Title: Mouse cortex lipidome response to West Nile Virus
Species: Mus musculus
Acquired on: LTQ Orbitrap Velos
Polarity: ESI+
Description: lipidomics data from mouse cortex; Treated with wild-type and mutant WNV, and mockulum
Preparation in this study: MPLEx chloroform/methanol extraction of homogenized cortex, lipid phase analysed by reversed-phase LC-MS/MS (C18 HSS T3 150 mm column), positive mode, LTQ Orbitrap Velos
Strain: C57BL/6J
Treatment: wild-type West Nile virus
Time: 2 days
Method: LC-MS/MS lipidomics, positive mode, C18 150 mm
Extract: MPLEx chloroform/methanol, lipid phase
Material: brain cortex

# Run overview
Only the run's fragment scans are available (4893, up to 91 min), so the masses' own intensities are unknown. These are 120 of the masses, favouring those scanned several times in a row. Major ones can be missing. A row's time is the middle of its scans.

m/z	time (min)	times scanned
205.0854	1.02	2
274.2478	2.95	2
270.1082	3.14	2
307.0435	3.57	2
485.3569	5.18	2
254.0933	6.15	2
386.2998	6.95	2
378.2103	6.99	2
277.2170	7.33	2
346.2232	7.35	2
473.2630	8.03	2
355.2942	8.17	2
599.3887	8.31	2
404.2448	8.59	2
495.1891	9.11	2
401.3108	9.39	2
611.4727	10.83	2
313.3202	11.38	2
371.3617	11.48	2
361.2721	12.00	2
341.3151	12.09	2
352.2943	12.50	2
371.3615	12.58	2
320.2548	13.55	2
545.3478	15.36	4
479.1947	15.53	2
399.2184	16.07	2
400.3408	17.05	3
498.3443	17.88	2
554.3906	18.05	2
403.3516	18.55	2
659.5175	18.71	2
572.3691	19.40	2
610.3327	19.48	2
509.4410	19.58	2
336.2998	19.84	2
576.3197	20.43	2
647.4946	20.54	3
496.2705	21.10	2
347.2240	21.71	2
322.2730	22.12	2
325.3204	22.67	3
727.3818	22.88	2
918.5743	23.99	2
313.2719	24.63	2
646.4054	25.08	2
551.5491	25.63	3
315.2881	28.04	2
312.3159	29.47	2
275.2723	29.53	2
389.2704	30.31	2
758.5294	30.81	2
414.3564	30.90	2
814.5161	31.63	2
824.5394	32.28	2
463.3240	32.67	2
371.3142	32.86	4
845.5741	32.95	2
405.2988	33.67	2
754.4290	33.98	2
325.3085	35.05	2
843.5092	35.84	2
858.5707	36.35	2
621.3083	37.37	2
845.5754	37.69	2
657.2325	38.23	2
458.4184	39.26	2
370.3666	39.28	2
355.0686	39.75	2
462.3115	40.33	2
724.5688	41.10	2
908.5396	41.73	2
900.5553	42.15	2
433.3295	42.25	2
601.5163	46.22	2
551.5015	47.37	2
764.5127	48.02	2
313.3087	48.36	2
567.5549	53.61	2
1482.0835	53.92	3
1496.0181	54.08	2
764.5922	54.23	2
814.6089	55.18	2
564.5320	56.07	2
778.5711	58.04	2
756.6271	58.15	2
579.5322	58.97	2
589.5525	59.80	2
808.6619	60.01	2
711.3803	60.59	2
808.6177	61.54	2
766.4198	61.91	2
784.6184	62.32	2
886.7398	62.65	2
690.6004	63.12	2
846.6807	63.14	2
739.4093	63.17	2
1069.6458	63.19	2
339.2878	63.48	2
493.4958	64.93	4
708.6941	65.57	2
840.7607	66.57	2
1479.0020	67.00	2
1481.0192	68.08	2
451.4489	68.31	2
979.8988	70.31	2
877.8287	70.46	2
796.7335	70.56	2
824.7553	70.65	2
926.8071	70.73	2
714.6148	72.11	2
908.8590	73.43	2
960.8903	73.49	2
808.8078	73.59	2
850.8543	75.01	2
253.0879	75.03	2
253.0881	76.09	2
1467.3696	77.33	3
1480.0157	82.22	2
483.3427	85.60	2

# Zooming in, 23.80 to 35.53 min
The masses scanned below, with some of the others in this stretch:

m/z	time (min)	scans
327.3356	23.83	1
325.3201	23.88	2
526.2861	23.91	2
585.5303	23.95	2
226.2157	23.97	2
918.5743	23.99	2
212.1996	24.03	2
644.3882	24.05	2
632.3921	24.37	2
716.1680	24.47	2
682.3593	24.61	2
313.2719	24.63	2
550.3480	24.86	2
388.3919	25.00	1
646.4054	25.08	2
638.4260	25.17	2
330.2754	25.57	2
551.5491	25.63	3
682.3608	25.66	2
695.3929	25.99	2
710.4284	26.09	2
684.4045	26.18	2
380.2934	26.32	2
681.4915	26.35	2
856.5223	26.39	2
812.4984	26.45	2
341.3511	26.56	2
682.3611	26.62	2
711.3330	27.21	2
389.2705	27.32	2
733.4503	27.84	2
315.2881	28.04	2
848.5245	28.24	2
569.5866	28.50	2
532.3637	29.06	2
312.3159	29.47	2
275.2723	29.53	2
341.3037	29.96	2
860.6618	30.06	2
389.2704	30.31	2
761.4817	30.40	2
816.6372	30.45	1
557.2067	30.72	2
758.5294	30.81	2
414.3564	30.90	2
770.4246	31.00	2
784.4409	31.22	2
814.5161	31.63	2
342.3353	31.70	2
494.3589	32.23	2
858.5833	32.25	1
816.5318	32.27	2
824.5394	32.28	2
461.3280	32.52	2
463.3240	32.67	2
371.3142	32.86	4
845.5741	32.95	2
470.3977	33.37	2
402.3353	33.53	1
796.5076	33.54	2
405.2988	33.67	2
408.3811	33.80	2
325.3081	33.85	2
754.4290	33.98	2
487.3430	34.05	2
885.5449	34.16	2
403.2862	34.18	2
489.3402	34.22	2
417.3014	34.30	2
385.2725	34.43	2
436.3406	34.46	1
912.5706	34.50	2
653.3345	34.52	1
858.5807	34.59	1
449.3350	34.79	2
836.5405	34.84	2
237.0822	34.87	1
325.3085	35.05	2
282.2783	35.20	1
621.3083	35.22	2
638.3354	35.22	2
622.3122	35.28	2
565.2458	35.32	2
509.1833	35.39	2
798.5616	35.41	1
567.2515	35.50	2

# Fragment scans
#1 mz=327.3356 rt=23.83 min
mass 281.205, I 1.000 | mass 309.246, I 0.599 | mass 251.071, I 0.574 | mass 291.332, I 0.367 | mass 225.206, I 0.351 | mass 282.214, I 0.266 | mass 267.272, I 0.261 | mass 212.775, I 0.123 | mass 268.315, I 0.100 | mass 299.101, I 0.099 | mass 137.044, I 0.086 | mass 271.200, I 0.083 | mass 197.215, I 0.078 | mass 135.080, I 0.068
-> Ion formula C20H43N2O+; adduct and structure open. A better scan would help confirm this. Much of the strong signal is not assigned to this ion.

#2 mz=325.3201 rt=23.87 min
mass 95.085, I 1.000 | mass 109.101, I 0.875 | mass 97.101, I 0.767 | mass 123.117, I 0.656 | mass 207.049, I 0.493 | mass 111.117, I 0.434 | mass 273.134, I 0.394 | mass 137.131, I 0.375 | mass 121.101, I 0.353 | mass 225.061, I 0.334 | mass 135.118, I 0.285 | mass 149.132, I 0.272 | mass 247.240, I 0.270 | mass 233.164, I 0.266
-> Best ion formula, uncertain: C20H41N2O+. (p = 0.55).
Peak assignments:
149.132 C11H17+
137.131 C10H17+
123.117 C9H15+
121.101 C9H13+
111.117 C8H15+
109.101 C8H13+
97.101 C7H13+
95.085 C7H11+

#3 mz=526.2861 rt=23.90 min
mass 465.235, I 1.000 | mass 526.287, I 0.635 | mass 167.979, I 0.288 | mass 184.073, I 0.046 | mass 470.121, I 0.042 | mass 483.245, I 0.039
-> Formula candidates: C27H41N3NaO6+ 0.12.

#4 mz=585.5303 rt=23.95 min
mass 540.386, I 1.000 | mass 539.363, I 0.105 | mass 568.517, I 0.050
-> Ion formula C36H70N2NaO2+; adduct and structure open. Another ion of the same compound would help confirm this. Much of the strong signal is not assigned to this ion.

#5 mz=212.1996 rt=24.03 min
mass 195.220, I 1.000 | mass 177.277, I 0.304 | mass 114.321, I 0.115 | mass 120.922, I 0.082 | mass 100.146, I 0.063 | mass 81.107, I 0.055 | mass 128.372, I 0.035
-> Best ion formula, uncertain: C13H26NO+. Much of the strong signal is not assigned to this ion.

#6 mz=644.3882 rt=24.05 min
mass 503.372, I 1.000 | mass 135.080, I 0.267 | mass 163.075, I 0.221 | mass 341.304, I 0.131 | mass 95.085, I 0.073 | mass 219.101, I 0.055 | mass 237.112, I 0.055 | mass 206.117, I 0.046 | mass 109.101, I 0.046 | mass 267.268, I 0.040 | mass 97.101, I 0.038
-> Best ion formula, uncertain: C33H59NO9P+. (p = 0.88). Class: Glycerophospholipids.
Peak assignments:
503.372 C31H51O5+
341.304 C21H41O3+
237.112 C13H17O4+
219.101 C13H15O3+
206.117 C12H16NO2+
163.075 C10H11O2+
135.080 C9H11O+
109.101 C8H13+
95.085 C7H11+

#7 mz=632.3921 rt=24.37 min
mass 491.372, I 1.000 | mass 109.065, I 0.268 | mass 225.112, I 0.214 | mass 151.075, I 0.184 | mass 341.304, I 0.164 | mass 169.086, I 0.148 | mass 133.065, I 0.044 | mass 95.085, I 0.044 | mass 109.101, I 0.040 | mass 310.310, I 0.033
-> Ion formula C32H59NO9P+; adduct and structure open. (p = 0.92). Class: Glycerophospholipids.
Peak assignments:
491.372 C30H51O5+
341.304 C21H41O3+
225.112 C12H17O4+
169.086 C9H13O3+
151.075 C9H11O2+
133.065 C9H9O+
109.101 C8H13+
109.065 C7H9O+
95.085 C7H11+

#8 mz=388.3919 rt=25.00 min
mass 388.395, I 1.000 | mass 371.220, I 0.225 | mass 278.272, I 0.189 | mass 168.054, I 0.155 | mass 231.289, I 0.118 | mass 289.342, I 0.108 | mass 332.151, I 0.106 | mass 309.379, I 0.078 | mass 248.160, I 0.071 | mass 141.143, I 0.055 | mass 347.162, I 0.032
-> Best ion formula, uncertain: C27H50N+.

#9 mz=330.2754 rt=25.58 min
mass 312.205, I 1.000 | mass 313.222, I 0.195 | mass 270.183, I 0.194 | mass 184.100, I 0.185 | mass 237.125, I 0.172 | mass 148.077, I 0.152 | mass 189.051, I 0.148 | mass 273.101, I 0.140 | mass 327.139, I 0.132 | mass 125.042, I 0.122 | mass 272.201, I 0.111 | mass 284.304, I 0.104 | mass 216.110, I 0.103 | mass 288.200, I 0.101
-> Best ion formula, uncertain: C20H37NNaO+. Another ion of the same compound would help confirm this.

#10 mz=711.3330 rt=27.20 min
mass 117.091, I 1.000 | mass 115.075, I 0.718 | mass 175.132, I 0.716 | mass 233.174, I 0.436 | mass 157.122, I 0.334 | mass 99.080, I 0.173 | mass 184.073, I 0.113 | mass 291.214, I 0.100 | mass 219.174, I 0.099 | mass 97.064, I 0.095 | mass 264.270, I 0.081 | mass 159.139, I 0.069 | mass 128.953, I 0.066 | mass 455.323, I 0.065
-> Fragments with one fitting formula: 117.091 C6H13O2+, 115.075 C6H11O2+, 99.080 C6H11O+.

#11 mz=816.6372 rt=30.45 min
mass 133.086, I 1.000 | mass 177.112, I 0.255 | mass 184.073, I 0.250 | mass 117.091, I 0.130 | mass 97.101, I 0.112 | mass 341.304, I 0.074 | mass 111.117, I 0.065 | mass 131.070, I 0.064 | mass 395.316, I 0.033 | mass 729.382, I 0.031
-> Likely formula C42H86O13 ([M+NH4]+, ion C42H90NO13+). (p = 0.91). Class: Organooxygen compounds.
Peak assignments:
341.304 C21H41O3+
177.112 C8H17O4+
133.086 C6H13O3+
131.070 C6H11O3+
117.091 C6H13O2+
111.117 C8H15+
97.101 C7H13+
Ranked candidates for C42H86O13 [M+NH4]+:
CCCCCCCCCCCCCCCCCCOCCOCCOCCOCCOCCOCCOCCOCCOCCOCCOCCOCCO 0.49
not listed 0.51

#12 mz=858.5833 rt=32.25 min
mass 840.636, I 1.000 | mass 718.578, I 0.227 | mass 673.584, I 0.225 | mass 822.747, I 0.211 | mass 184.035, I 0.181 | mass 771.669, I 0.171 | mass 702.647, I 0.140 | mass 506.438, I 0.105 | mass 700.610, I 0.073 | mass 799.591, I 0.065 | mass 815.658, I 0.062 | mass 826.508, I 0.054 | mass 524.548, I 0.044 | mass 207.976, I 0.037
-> Best ion formula, uncertain: C46H85NO11P+.

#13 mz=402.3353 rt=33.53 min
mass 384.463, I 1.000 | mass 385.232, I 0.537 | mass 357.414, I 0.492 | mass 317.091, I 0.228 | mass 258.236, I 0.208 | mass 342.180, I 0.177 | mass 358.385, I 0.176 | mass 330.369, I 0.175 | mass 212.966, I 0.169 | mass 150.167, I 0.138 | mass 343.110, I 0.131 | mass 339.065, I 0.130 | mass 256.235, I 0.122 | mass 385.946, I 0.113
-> Best ion formula, uncertain: C26H44NO2+. A better scan would help confirm this. Much of the strong signal is not assigned to this ion.

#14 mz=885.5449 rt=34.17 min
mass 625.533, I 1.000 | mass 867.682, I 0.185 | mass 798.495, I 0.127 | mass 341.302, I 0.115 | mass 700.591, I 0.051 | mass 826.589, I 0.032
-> Likely formula C47H81O13P ([M+H]+, ion C47H82O13P+). (p = 0.92) Class: Glycerophospholipids. A better scan would help confirm this.

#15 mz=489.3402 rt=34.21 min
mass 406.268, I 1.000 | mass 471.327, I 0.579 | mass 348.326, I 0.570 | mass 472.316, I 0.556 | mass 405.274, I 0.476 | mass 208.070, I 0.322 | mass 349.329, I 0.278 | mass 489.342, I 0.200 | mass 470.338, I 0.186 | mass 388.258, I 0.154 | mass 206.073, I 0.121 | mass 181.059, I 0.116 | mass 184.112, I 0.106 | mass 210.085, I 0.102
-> Precursor loses NH3 to 472.316.

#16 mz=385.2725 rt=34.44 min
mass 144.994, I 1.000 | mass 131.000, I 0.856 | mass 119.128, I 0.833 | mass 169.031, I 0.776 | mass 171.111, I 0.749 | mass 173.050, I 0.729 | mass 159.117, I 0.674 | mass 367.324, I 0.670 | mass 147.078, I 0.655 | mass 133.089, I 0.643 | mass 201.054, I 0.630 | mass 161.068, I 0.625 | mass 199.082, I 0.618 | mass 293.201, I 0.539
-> Ion formula C25H37O3+; adduct and structure open. A better scan would help confirm this. Much of the strong signal is not assigned to this ion.

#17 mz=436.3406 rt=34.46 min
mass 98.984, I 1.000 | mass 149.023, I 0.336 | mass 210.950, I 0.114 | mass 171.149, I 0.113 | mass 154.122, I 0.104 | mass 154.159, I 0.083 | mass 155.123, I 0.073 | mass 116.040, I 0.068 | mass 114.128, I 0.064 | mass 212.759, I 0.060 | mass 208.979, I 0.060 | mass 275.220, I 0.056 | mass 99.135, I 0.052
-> Fragments with one fitting formula: 171.149 C9H19N2O+, 154.159 C10H20N+, 114.128 C7H16N+.

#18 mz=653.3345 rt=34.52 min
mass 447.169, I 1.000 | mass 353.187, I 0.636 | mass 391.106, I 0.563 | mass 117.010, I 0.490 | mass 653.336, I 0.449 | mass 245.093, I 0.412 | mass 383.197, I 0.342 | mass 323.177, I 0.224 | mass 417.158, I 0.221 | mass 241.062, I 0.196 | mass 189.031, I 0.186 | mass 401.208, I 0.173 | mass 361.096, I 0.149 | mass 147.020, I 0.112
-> Best ion formula, uncertain: C34H55O8P2+. (p = 0.57).
Peak assignments:
653.336 C34H55O8P2+ precursor
447.169 C20H33O7P2+
417.158 C19H31O6P2+
391.106 C16H25O7P2+
383.197 C20H32O5P+
361.096 C15H23O6P2+
353.187 C19H30O4P+
323.177 C18H28O3P+
245.093 C11H18O4P+
241.062 C11H14O4P+
189.031 C7H10O4P+
147.020 C5H8O3P+

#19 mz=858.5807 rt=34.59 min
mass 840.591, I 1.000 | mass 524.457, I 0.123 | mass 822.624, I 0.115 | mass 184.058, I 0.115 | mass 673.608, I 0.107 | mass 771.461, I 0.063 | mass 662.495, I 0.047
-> Best ion formula, uncertain: C46H85NO11P+. A better scan would help confirm this. Much of the strong signal is not assigned to this ion.

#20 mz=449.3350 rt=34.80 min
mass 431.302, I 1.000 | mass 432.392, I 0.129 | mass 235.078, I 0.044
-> Formula candidates: C26H45N2O4+ 0.11.

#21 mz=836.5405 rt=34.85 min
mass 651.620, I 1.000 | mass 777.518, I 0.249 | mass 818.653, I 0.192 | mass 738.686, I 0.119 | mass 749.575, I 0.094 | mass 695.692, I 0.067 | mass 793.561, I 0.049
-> Ion formula C46H79NO10P+; adduct and structure open. A better scan would help confirm this. Much of the strong signal is not assigned to this ion.

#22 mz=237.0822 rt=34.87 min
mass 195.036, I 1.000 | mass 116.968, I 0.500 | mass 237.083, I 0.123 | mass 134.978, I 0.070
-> Reads as inorganic or metal-containing ion. (p = 0.93)

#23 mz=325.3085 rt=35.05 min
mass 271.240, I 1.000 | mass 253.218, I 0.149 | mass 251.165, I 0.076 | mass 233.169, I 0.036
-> Ion formula C21H41O2+; adduct and structure open. A better scan would help confirm this. Much of the strong signal is not assigned to this ion.

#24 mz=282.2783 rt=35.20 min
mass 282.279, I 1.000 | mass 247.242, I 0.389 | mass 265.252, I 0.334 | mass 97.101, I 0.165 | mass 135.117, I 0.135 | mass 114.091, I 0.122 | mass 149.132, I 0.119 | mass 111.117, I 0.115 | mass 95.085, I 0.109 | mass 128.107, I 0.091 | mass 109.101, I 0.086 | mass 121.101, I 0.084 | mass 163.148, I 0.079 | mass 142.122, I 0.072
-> Tentatively the lipid FA 18:1 amide (C18H35NO, [M+H]+). (p = 0.50).
Peak assignments:
282.279 C18H36NO+ precursor
265.252 C18H33O+ (NH3 lost)
247.242 C18H31+ (H2O + NH3 lost)
149.132 C11H17+
142.122 C8H16NO+
135.117 C10H15+
128.107 C7H14NO+
121.101 C9H13+
114.091 C6H12NO+
111.117 C8H15+
109.101 C8H13+
97.101 C7H13+
95.085 C7H11+

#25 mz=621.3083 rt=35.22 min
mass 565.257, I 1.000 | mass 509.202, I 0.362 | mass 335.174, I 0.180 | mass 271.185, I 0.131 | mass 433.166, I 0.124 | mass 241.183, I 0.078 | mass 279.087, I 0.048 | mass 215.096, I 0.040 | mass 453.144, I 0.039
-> Ion formula C33H51O7P2+; adduct and structure open. A better scan would help confirm this. Much of the strong signal is not assigned to this ion.

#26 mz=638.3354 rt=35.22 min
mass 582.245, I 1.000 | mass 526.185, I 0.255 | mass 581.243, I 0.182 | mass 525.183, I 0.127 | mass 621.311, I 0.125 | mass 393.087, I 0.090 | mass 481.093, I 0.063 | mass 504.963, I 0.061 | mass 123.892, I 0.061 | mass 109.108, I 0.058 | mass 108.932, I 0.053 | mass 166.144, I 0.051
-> Best ion formula, uncertain: C33H54NO7P2+. Another ion of the same compound would help confirm this. Much of the strong signal is not assigned to this ion.

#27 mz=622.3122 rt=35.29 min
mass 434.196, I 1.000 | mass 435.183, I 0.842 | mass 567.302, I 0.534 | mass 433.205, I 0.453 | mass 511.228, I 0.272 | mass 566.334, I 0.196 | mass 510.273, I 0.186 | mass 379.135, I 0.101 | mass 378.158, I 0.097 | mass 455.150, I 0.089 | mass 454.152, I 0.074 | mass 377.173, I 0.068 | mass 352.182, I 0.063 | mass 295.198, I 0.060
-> Likely formula C33H50O7P2 ([M+H]+, ion C33H51O7P2+). The selected precursor is its M+1 isotope peak. (p = 0.85)

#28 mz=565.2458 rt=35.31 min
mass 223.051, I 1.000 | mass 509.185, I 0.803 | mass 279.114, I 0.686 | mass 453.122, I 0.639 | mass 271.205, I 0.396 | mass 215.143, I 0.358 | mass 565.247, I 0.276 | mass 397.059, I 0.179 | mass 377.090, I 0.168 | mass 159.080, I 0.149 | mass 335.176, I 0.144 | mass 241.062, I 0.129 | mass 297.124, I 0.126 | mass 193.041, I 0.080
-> Best ion formula, uncertain: C29H43O7P2+. (p = 0.58).
Peak assignments:
565.247 C29H43O7P2+ precursor
509.185 C25H35O7P2+ (C4H8 lost)
453.122 C21H27O7P2+
397.059 C17H19O7P2+
377.090 C15H23O7P2+
335.176 C19H28O3P+
297.124 C15H22O4P+
279.114 C15H20O3P+
271.205 C19H27O+
241.062 C11H14O4P+
223.051 C11H12O3P+
215.143 C15H19O+
159.080 C11H11O+

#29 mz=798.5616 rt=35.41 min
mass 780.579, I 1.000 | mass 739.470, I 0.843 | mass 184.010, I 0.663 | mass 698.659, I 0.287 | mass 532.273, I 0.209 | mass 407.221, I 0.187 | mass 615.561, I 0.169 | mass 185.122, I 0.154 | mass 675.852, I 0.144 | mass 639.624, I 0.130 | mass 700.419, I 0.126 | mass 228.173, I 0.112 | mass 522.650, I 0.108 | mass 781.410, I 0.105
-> Best ion formula, uncertain: C44H81NO9P+. A better scan would help confirm this.

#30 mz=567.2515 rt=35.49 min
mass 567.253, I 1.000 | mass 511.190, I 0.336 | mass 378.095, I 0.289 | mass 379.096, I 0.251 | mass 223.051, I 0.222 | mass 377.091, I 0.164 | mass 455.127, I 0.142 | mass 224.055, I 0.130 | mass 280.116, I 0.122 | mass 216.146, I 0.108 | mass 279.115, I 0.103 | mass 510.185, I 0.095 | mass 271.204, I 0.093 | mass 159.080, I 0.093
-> Precursor loses C4H8 to 511.190.

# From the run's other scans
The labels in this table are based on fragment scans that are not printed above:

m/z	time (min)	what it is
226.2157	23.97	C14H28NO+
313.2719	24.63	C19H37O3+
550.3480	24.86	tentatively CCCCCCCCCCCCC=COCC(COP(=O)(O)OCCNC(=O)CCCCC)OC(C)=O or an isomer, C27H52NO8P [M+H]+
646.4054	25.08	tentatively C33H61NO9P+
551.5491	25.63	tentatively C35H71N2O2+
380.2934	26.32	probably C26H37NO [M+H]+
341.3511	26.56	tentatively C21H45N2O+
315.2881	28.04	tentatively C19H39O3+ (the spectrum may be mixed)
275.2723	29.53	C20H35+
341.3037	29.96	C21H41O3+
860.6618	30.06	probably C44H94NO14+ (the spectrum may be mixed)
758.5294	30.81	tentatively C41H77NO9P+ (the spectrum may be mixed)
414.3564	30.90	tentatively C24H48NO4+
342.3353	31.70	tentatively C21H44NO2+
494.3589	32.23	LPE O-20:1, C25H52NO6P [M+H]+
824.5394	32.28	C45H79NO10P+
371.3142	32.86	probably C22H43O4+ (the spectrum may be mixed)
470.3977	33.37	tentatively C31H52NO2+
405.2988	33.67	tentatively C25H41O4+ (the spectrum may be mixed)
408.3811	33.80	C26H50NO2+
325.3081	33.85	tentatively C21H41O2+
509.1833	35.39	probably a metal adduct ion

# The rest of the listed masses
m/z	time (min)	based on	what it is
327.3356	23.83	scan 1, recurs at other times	probably C20H43N2O+ (the spectrum may be mixed) (perhaps background, or a peak's tail)
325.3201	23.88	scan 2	tentatively C20H41N2O+
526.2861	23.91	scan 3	unknown
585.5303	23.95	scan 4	probably C36H70N2NaO2+ (the spectrum may be mixed)
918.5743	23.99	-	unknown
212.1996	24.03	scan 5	tentatively C13H26NO+ (the spectrum may be mixed)
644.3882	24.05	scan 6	tentatively C33H59NO9P+
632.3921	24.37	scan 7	C32H59NO9P+
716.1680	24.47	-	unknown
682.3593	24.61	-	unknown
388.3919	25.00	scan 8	tentatively C27H50N+
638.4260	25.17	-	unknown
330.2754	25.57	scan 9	tentatively C20H37NNaO+
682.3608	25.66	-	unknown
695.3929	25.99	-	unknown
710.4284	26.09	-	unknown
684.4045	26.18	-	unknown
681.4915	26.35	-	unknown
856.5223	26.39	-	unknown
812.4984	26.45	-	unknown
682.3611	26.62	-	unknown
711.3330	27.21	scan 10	unknown
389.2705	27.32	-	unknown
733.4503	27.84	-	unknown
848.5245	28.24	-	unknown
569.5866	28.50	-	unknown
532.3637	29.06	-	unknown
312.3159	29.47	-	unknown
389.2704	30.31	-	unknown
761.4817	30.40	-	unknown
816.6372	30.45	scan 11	probably C42H86O13 [M+NH4]+
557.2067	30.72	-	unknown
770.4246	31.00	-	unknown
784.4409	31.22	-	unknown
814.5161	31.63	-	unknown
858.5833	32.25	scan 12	tentatively C46H85NO11P+
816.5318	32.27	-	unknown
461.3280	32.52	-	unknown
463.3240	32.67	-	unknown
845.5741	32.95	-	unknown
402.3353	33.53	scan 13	tentatively C26H44NO2+ (the spectrum may be mixed)
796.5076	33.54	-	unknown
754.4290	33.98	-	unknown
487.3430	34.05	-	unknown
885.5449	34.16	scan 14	probably C47H81O13P [M+H]+
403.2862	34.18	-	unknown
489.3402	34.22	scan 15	unknown
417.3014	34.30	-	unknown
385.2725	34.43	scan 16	probably C25H37O3+ (the spectrum may be mixed)
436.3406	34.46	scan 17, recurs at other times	unknown (perhaps background, or a peak's tail)
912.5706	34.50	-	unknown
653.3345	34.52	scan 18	tentatively C34H55O8P2+
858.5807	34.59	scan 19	tentatively C46H85NO11P+ (the spectrum may be mixed)
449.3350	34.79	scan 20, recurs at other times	unknown (perhaps background, or a peak's tail)
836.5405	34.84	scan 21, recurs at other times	probably C46H79NO10P+ (the spectrum may be mixed) (perhaps background, or a peak's tail)
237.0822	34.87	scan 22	probably an inorganic or metal-containing ion
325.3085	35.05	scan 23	probably C21H41O2+ (the spectrum may be mixed)
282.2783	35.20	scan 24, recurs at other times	tentatively FA 18:1 amide, C18H35NO [M+H]+, usually a lab contaminant (perhaps background, or a peak's tail)
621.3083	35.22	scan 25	probably C33H51O7P2+ (the spectrum may be mixed)
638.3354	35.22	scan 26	tentatively C33H54NO7P2+ (the spectrum may be mixed)
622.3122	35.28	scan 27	perhaps an isotope peak of C33H51O7P2+
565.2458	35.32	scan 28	tentatively C29H43O7P2+
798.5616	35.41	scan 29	tentatively C44H81NO9P+
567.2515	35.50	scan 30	unknown